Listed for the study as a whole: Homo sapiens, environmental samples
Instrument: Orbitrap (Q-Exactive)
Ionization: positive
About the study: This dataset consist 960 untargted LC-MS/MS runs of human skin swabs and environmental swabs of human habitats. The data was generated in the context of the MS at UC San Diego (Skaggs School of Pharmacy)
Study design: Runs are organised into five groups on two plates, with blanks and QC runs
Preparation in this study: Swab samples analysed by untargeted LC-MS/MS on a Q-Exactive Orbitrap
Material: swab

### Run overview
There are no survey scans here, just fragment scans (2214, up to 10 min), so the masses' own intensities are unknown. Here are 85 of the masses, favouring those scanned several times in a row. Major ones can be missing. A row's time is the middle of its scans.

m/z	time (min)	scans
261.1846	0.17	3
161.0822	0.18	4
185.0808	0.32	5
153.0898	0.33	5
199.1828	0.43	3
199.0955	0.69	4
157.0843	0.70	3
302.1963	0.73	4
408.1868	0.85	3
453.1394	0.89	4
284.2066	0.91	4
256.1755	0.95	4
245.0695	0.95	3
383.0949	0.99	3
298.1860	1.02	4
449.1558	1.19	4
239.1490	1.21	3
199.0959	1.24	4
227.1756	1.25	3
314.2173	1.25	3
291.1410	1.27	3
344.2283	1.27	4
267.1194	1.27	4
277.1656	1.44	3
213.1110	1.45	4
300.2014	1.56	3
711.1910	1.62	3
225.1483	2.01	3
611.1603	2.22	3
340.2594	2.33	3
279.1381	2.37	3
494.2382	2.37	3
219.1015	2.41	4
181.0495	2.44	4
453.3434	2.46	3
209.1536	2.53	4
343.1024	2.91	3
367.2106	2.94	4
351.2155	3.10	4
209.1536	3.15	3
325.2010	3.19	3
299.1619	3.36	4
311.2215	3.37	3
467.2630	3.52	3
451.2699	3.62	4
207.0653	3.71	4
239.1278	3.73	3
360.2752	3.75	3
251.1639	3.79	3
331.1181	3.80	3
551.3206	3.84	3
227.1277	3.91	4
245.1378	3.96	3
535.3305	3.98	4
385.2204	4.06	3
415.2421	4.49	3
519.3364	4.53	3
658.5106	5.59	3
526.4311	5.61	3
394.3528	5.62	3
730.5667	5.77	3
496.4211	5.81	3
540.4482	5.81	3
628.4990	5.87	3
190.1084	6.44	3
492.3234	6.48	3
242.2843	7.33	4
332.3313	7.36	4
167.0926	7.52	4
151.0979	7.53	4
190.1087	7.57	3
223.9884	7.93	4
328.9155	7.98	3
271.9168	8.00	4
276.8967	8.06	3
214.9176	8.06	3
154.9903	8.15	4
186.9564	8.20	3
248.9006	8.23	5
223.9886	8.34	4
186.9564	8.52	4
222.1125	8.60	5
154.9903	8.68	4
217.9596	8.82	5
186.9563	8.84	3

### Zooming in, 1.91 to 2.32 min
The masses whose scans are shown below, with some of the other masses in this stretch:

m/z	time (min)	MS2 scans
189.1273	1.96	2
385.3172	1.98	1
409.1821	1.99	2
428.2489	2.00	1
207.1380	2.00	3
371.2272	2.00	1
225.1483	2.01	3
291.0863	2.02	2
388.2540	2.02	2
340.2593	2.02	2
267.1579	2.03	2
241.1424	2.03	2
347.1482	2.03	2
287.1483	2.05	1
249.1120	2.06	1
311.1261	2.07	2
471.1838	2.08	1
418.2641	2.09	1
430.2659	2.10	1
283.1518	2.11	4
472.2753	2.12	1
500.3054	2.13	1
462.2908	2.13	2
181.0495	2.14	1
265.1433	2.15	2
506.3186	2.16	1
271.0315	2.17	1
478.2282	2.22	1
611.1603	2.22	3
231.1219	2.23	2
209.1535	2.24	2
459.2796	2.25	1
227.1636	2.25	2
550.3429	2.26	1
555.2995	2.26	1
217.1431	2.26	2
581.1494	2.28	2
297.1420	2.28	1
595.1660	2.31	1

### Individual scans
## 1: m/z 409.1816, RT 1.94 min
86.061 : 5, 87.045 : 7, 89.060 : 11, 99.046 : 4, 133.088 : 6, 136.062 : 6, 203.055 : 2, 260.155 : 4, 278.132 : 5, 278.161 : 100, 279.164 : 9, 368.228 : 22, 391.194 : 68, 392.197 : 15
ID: Small ions: 136.062 C5H6N5+, 89.060 C4H9O2+, 87.045 C4H7O2+. No formula scored well. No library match.

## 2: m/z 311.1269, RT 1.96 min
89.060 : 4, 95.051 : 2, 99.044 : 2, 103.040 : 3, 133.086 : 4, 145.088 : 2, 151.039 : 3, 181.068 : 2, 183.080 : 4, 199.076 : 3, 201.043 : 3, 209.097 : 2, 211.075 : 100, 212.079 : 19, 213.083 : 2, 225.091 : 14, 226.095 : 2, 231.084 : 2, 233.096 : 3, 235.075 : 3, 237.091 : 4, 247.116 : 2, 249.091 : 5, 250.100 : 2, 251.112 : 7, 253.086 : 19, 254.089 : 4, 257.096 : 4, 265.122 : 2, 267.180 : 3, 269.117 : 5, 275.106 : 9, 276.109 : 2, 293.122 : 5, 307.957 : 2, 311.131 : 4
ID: Ion formula probably C19H19O4+. This spectrum alone may not be enough to confirm it. (p = 0.55).
Assigned peaks: 311.131 = C19H19O4+ precursor; 275.106 = C19H15O2+ (loss of 2 H2O); 269.117 = C17H17O3+ (loss of C2H2O); 253.086 = C16H13O3+ (loss of C3H6O); 249.091 = C17H13O2+ (loss of C2H6O2); 225.091 = C15H13O2+ (loss of C4H6O2); 211.075 = C14H11O2+

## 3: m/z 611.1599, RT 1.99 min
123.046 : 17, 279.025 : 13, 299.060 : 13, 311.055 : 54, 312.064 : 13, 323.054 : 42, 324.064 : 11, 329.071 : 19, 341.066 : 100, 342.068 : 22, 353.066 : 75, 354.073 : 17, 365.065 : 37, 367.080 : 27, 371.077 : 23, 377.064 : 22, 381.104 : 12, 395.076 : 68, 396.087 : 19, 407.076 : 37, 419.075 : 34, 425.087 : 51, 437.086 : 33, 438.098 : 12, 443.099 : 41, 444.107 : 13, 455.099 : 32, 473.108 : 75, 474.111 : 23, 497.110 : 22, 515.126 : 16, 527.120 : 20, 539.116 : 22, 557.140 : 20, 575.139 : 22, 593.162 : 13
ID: Composition C27H31O16+; not identified further.

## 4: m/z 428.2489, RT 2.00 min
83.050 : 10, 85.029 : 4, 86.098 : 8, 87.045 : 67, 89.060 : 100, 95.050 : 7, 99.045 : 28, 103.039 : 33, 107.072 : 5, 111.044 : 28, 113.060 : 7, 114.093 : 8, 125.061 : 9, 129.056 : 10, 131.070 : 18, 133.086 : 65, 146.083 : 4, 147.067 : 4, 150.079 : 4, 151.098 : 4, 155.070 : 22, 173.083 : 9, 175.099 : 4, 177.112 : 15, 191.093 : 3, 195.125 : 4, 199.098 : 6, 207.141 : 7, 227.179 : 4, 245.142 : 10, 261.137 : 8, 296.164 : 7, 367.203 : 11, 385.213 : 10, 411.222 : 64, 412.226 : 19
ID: Composition C18H38NO10+; not identified further. (p = 0.99).
Assigned peaks: 411.222 = C18H35O10+ (loss of NH3); 177.112 = C8H17O4+; 155.070 = C8H11O3+; 133.086 = C6H13O3+; 131.070 = C6H11O3+; 113.060 = C6H9O2+; 111.044 = C6H7O2+; 103.039 = C4H7O3+; 99.045 = C5H7O2+; 89.060 = C4H9O2+; 87.045 = C4H7O2+; 85.029 = C4H5O2+

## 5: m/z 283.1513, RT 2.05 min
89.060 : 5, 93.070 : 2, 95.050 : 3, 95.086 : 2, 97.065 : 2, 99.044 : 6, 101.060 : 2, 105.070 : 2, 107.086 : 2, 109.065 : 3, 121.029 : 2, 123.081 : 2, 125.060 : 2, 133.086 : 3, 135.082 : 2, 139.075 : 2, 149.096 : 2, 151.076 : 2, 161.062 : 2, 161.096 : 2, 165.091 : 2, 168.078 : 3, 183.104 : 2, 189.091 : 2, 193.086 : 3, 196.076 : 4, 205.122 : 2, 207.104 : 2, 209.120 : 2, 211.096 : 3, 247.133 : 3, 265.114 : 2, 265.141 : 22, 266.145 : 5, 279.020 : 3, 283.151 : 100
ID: Ion C13H24NaO5+, likely [M+Na]+ of C13H24O5; structure open. (p = 0.83).
Assigned peaks: 283.151 = C13H24NaO5+ precursor; 265.141 = C13H22NaO4+ (loss of H2O); 205.122 = C13H17O2+; 165.091 = C10H13O2+; 161.096 = C11H13O+; 151.076 = C9H11O2+; 149.096 = C10H13O+; 139.075 = C8H11O2+; 133.086 = C6H13O3+; 125.060 = C7H9O2+; 123.081 = C8H11O+; 121.029 = C7H5O2+; 109.065 = C7H9O+; 107.086 = C8H11+; 105.070 = C8H9+; 101.060 = C5H9O2+; 99.044 = C5H7O2+; 97.065 = C6H9O+; 95.086 = C7H11+; 95.050 = C6H7O+; 93.070 = C7H9+; 89.060 = C4H9O2+

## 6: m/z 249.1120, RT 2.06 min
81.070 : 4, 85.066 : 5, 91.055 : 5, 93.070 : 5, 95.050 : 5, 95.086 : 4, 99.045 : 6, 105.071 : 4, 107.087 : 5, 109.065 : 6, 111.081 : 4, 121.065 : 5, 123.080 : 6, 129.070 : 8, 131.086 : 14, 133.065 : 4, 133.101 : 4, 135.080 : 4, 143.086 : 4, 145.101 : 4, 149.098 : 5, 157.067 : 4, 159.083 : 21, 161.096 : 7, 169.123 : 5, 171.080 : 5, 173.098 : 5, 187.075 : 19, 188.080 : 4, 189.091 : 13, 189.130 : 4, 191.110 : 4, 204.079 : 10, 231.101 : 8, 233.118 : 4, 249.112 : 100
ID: Composition C14H17O4+; not identified further. (p = 1.00).
Assigned peaks: 249.112 = C14H17O4+ precursor; 231.101 = C14H15O3+ (loss of H2O); 204.079 = C12H12O3+•; 189.091 = C12H13O2+ (loss of C2H4O2); 187.075 = C12H11O2+ (loss of C2H6O2); 171.080 = C12H11O+ (loss of C2H6O3); 161.096 = C11H13O+ (loss of C3H4O3); 145.101 = C11H13+; 143.086 = C11H11+; 135.080 = C9H11O+; 133.101 = C10H13+; 133.065 = C9H9O+; 131.086 = C10H11+; 129.070 = C10H9+; 123.080 = C8H11O+; 121.065 = C8H9O+; 111.081 = C7H11O+; 109.065 = C7H9O+; 95.086 = C7H11+; 95.050 = C6H7O+; 93.070 = C7H9+; 91.055 = C7H7+; 81.070 = C6H9+

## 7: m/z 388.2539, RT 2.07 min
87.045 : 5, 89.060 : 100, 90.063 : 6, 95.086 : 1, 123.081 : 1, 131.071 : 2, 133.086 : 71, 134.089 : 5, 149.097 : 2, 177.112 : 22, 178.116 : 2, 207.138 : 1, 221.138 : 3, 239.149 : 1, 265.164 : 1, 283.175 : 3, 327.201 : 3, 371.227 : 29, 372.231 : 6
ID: [M+NH4]+ of C16H34O9: Octaethylene glycol, OCCOCCOCCOCCOCCOCCOCCOCCO. (p = 0.90). Class: Organooxygen compounds.
Possible structures for C16H34O9 [M+NH4]+ (probability): Octaethylene glycol, OCCOCCOCCOCCOCCOCCOCCOCCO 0.90; none of these 0.10
Assigned peaks: 371.227 = C16H35O9+ (loss of NH3); 177.112 = C8H17O4+ (piece *CCOCCOCCOCCO); 133.086 = C6H13O3+ (piece *CCOCCOCCO); 89.060 = C4H9O2+ (piece *CCOCCO); 87.045 = C4H7O2+

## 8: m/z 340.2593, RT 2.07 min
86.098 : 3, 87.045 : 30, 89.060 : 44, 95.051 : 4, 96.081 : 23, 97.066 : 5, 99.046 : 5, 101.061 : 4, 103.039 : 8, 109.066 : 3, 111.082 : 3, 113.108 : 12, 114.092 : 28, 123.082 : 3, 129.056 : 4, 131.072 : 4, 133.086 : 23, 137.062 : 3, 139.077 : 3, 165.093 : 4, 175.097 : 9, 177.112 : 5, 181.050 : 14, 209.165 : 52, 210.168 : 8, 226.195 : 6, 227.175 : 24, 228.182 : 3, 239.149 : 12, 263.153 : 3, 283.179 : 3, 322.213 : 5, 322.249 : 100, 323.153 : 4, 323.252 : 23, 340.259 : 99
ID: Ion C18H34N3O3+, likely [M+H]+ of C18H33N3O3; structure open. (p = 0.87).
Possible structures (probability): O=C1CCCCCNC(=O)CCCCCNC(=O)CCCCCN1 as [M+H]+ 0.47; 6-[6-(6-aminohexanoylamino)hexanoylamino]hexanoic acid, NCCCCCC(=O)NCCCCCC(=O)NCCCCCC(=O)O as [M+H-H2O]+ 0.09; none of these 0.44
Assigned peaks: 340.259 = C18H34N3O3+ precursor; 322.249 = C18H32N3O2+ (loss of H2O); 227.175 = C12H23N2O2+; 209.165 = C12H21N2O+; 114.092 = C6H12NO+; 113.108 = C6H13N2+; 103.039 = C4H7O3+; 97.066 = C6H9O+; 96.081 = C6H10N+; 87.045 = C4H7O2+

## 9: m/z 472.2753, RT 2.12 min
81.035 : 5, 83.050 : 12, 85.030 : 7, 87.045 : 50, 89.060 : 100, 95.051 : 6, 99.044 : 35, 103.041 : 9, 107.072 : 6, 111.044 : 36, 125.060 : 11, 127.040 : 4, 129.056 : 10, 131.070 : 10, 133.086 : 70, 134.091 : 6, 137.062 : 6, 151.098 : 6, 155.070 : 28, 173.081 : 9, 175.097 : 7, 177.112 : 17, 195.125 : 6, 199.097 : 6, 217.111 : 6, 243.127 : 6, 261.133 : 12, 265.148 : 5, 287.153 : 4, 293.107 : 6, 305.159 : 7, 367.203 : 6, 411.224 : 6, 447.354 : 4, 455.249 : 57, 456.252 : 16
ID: Ion C20H42NO11+, likely [M+NH4]+ of C20H38O11; structure open. (p = 0.95).
Possible structures for C20H38O11 [M+NH4]+ (probability): OCCOCCOCCOCCOC1COC2C(OCCOCCOCCO)COC12 (in silico) 0.12; OCCOCCOCCOCCOC=COC=COCCOCCOCCOCCO (in silico) 0.03; none of these 0.85
Assigned peaks: 455.249 = C20H39O11+ (loss of NH3); 411.224 = C18H35O10+ (loss of C2H7NO); 199.097 = C10H15O4+; 177.112 = C8H17O4+; 175.097 = C8H15O4+; 173.081 = C8H13O4+; 155.070 = C8H11O3+; 133.086 = C6H13O3+; 131.070 = C6H11O3+; 125.060 = C7H9O2+; 111.044 = C6H7O2+; 99.044 = C5H7O2+; 89.060 = C4H9O2+; 87.045 = C4H7O2+; 83.050 = C5H7O+

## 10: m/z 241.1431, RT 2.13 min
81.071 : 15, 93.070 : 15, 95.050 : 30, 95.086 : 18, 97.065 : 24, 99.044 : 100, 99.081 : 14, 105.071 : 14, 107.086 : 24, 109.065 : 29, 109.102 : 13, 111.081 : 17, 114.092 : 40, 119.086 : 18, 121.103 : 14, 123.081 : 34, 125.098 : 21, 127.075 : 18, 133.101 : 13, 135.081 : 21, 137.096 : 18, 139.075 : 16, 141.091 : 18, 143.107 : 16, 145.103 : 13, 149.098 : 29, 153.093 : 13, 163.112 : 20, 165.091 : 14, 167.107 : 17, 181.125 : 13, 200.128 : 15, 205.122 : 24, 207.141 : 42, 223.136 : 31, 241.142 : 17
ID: Ion C13H21O4+, likely [M+H]+ of C13H20O4; structure open. (p = 0.83).
Assigned peaks: 241.142 = C13H21O4+ precursor; 205.122 = C13H17O2+ (loss of 2 H2O); 167.107 = C10H15O2+ (loss of C3H6O2); 165.091 = C10H13O2+ (loss of C3H8O2); 163.112 = C11H15O+ (loss of C2H6O3); 143.107 = C8H15O2+ (loss of C5H6O2); 141.091 = C8H13O2+; 139.075 = C8H11O2+; 137.096 = C9H13O+; 135.081 = C9H11O+; 133.101 = C10H13+; 127.075 = C7H11O2+; 123.081 = C8H11O+; 119.086 = C9H11+; 111.081 = C7H11O+; 109.102 = C8H13+; 109.065 = C7H9O+; 107.086 = C8H11+; 99.081 = C6H11O+; 99.044 = C5H7O2+; 97.065 = C6H9O+; 95.086 = C7H11+; 95.050 = C6H7O+; 93.070 = C7H9+; 81.071 = C6H9+

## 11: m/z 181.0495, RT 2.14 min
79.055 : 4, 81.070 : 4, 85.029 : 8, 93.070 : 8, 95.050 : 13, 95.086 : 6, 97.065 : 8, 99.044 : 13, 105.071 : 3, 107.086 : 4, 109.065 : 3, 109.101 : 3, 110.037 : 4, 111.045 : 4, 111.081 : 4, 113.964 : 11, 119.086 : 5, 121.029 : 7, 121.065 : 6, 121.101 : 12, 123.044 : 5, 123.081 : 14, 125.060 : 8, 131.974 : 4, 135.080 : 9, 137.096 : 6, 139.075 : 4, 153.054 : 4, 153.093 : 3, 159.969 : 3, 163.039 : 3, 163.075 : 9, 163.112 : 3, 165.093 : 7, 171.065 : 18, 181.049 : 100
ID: Composition C9H9O4+; not identified further. Possibly formed in the source.

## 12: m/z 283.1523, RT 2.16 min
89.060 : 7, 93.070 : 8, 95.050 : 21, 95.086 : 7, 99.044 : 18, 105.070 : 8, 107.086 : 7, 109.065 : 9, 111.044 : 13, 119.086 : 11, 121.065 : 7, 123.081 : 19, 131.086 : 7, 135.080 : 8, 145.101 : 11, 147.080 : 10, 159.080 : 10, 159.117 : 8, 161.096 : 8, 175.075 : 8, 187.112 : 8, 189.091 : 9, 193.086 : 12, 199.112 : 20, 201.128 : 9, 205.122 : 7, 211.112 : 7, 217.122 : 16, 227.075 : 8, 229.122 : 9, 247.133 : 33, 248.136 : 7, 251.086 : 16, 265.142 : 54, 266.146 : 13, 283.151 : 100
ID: Ion formula probably C13H24NaO5+. A better scan would help confirm this.

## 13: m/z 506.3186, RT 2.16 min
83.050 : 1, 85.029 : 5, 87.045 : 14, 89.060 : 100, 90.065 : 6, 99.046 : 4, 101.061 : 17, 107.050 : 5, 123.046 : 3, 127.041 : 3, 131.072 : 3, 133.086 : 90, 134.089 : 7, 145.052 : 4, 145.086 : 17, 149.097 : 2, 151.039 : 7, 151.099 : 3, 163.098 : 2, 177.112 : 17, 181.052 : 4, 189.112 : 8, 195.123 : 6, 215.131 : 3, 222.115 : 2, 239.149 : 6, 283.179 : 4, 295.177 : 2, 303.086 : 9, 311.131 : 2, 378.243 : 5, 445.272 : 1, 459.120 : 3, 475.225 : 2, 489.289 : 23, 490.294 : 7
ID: Ion C21H48NO12+, likely [M+NH4]+ of C21H44O12; structure open. (p = 0.98).
Possible structures for C21H44O12 [M+NH4]+ (probability): OCCOCCOCCOCCOCCOCC(O)COCCOCCOCCOCCO (in silico) 0.06; OCCOCCOCCOCCOCCOCCOCC(O)COCCOCCOCCO (in silico) 0.06; none of these 0.88
Assigned peaks: 489.289 = C21H45O12+ (loss of NH3); 239.149 = C10H23O6+; 195.123 = C8H19O5+; 189.112 = C9H17O4+; 177.112 = C8H17O4+; 151.039 = C8H7O3+; 145.086 = C7H13O3+; 133.086 = C6H13O3+; 107.050 = C7H7O+; 89.060 = C4H9O2+; 85.029 = C4H5O2+

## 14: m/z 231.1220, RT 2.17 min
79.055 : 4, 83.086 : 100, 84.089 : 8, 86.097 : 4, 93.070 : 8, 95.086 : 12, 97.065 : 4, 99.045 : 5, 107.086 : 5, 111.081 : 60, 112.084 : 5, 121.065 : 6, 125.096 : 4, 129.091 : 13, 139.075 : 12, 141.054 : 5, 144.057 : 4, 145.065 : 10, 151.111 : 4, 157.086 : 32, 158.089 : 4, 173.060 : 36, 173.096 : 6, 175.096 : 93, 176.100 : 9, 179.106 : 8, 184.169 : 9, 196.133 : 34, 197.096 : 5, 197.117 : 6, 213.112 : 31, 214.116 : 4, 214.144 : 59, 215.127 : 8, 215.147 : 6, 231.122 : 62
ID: Composition C11H19O5+; not identified further. A better scan would help confirm this. (p = 0.93).
Possible structures for C11H18O5 [M+H]+ (probability): 8-(oxiran-2-ylmethoxy)-8-oxooctanoic acid, O=C(O)CCCCCCC(=O)OCC1CO1 0.20; none of these 0.80
Assigned peaks: 231.122 = C11H19O5+ precursor; 213.112 = C11H17O4+ (loss of H2O); 175.096 = C8H15O4+ (loss of C3H4O); 157.086 = C8H13O3+ (loss of C3H6O2); 145.065 = C10H9O+; 141.054 = C7H9O3+ (loss of C4H10O2); 139.075 = C8H11O2+ (loss of C3H8O3); 129.091 = C7H13O2+; 125.096 = C8H13O+; 121.065 = C8H9O+; 111.081 = C7H11O+; 107.086 = C8H11+; 99.045 = C5H7O2+; 95.086 = C7H11+; 93.070 = C7H9+; 83.086 = C6H11+; 79.055 = C6H7+

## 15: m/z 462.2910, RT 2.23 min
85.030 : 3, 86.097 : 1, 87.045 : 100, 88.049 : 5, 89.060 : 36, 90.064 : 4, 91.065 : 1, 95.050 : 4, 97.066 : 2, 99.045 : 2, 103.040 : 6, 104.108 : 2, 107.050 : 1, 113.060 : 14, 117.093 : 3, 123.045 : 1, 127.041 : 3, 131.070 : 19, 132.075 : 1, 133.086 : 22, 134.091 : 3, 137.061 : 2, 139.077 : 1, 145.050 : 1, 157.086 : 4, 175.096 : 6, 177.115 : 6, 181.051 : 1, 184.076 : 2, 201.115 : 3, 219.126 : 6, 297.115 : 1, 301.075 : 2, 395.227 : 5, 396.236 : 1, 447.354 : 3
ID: Ion C19H44NO11+, likely [M+NH4]+ of C19H40O11; structure open. (p = 0.75). Class: Organooxygen compounds.
Possible structures for C19H40O11 [M+NH4]+ (probability): COC(O)COCCOCCOCCOCCOCCOCCOCCOCCO 0.18; OCCOCCOCCOCCOCCOCCOCCOCCOCCOCO 0.05; none of these 0.77
Assigned peaks: 395.227 = C18H35O9+; 175.096 = C8H15O4+; 157.086 = C8H13O3+; 133.086 = C6H13O3+; 131.070 = C6H11O3+; 113.060 = C6H9O2+; 103.040 = C4H7O3+; 95.050 = C6H7O+; 89.060 = C4H9O2+; 87.045 = C4H7O2+

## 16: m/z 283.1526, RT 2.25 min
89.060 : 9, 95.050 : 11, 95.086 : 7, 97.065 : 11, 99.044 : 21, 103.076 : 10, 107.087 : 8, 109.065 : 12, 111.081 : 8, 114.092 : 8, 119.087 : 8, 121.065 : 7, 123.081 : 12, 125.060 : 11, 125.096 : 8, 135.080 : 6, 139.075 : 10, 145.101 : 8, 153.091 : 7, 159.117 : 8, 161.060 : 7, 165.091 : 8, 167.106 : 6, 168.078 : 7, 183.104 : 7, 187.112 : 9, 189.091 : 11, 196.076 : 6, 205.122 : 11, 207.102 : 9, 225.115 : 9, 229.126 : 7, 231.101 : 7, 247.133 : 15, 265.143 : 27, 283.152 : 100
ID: Precursor loses H2O to 265.143, 2 H2O to 247.133. Small ions: 165.091 C10H13O2+, 159.117 C12H15+, 145.101 C11H13+, 135.080 C9H11O+, 125.096 C8H13O+, 125.060 C7H9O2+, 123.081 C8H11O+, 121.065 C8H9O+, 114.092 C6H12NO+, 111.081 C7H11O+, 109.065 C7H9O+, 103.076 C5H11O2+, 99.044 C5H7O2+, 97.065 C6H9O+, 95.086 C7H11+, 95.050 C6H7O+, 89.060 C4H9O2+. Often a marker: 89.060 (polyethylene glycol unit); isomers are possible. No formula scored well. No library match.

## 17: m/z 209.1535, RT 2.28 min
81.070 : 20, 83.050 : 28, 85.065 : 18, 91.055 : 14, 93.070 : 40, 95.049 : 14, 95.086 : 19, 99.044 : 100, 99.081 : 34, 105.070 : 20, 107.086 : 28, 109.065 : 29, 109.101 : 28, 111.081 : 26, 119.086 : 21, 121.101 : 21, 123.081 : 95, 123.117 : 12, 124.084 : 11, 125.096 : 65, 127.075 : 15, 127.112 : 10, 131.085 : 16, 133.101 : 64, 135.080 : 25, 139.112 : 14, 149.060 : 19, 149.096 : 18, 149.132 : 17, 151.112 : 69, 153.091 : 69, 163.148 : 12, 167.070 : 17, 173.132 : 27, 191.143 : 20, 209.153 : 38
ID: Composition C13H21O2+; not identified further. A better scan would help confirm this. (p = 0.98).
Assigned peaks: 209.153 = C13H21O2+ precursor; 191.143 = C13H19O+ (loss of H2O); 173.132 = C13H17+ (loss of 2 H2O); 163.148 = C12H19+ (loss of CH2O2); 153.091 = C9H13O2+ (loss of C4H8); 151.112 = C10H15O+ (loss of C3H6O); 149.132 = C11H17+ (loss of C2H4O2); 149.096 = C10H13O+ (loss of C3H8O); 139.112 = C9H15O+ (loss of C4H6O); 135.080 = C9H11O+ (loss of C4H10O); 133.101 = C10H13+ (loss of C3H8O2); 131.085 = C10H11+; 127.112 = C8H15O+ (loss of C5H6O); 127.075 = C7H11O2+ (loss of C6H10); 125.096 = C8H13O+ (loss of C5H8O); 123.117 = C9H15+ (loss of C4H6O2); 123.081 = C8H11O+ (loss of C5H10O); 121.101 = C9H13+ (loss of C4H8O2); 119.086 = C9H11+ (loss of C4H10O2); 111.081 = C7H11O+ (loss of C6H10O); 109.101 = C8H13+; 109.065 = C7H9O+; 107.086 = C8H11+; 105.070 = C8H9+; 99.081 = C6H11O+; 99.044 = C5H7O2+; 95.086 = C7H11+; 95.049 = C6H7O+; 93.070 = C7H9+; 91.055 = C7H7+; 85.065 = C5H9O+; 83.050 = C5H7O+; 81.070 = C6H9+

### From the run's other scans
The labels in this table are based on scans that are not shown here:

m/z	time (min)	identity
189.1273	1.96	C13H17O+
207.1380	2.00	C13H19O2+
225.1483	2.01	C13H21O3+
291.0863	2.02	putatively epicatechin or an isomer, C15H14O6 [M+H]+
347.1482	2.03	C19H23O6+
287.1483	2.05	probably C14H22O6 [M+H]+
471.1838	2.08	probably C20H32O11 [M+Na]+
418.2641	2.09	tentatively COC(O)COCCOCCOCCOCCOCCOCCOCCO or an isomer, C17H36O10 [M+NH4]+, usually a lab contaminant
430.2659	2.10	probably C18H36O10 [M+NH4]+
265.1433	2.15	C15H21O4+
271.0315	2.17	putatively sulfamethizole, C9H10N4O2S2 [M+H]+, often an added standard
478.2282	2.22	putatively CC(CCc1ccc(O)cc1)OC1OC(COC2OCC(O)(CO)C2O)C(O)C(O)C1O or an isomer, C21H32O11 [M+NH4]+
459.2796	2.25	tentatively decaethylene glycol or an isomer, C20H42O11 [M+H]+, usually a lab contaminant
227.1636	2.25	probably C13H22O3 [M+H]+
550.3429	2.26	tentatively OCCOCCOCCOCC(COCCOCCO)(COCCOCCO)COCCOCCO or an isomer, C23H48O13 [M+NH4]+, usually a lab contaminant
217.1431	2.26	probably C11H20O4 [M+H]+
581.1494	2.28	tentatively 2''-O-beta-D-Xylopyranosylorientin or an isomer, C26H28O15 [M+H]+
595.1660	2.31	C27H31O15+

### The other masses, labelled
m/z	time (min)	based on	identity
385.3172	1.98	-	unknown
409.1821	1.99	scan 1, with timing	probably [M+K]+ of the molecule that gives 388.2540 (Octaethylene glycol), usually a lab contaminant
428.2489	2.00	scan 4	C18H38NO10+, in a PEG-type series, so probably a contaminant
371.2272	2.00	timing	probably [M+H]+ of the molecule that gives 388.2540 (Octaethylene glycol), usually a lab contaminant
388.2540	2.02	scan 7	Octaethylene glycol, C16H34O9 [M+NH4]+, usually a lab contaminant
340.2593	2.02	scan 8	probably C18H33N3O3 [M+H]+
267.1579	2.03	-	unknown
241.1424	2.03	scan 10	probably C13H20O4 [M+H]+
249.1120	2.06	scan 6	C14H17O4+
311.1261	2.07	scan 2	tentatively C19H19O4+
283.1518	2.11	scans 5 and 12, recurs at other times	probably C13H24O5 [M+Na]+ (perhaps background, or a peak's tail)
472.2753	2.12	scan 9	probably C20H38O11 [M+NH4]+, in a PEG-type series, so probably a contaminant
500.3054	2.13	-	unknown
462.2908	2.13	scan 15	probably C19H40O11 [M+NH4]+
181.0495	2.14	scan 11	probably C9H9O4+
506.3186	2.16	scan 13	probably C21H44O12 [M+NH4]+
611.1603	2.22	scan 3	probably C27H31O16+
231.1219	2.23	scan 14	probably C11H19O5+
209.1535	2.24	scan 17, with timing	probably [M+H-H2O]+ of the molecule that gives 227.1636 (C13H22O3)
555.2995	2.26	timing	probably [M+Na]+ of the molecule that gives 550.3429 (tentatively OCCOCCOCCOCC(COCCOCCO)(COCCOCCO)COCCOCCO or an isomer), usually a lab contaminant
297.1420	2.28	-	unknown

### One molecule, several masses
- At 2.02 min, 3 masses probably come from one molecule, Octaethylene glycol (C16H34O9), usually a lab contaminant: 388.2540 [M+NH4]+, 371.2272 [M+H]+ and 409.1821 [M+K]+.
- At 2.25 min, 2 masses probably come from one molecule, C13H22O3: 227.1636 [M+H]+ and 209.1535 [M+H-H2O]+.
- At 2.26 min, 2 masses probably come from one molecule, tentatively OCCOCCOCCOCC(COCCOCCO)(COCCOCCO)COCCOCCO or an isomer (C23H48O13), usually a lab contaminant: 550.3429 [M+NH4]+ and 555.2995 [M+Na]+.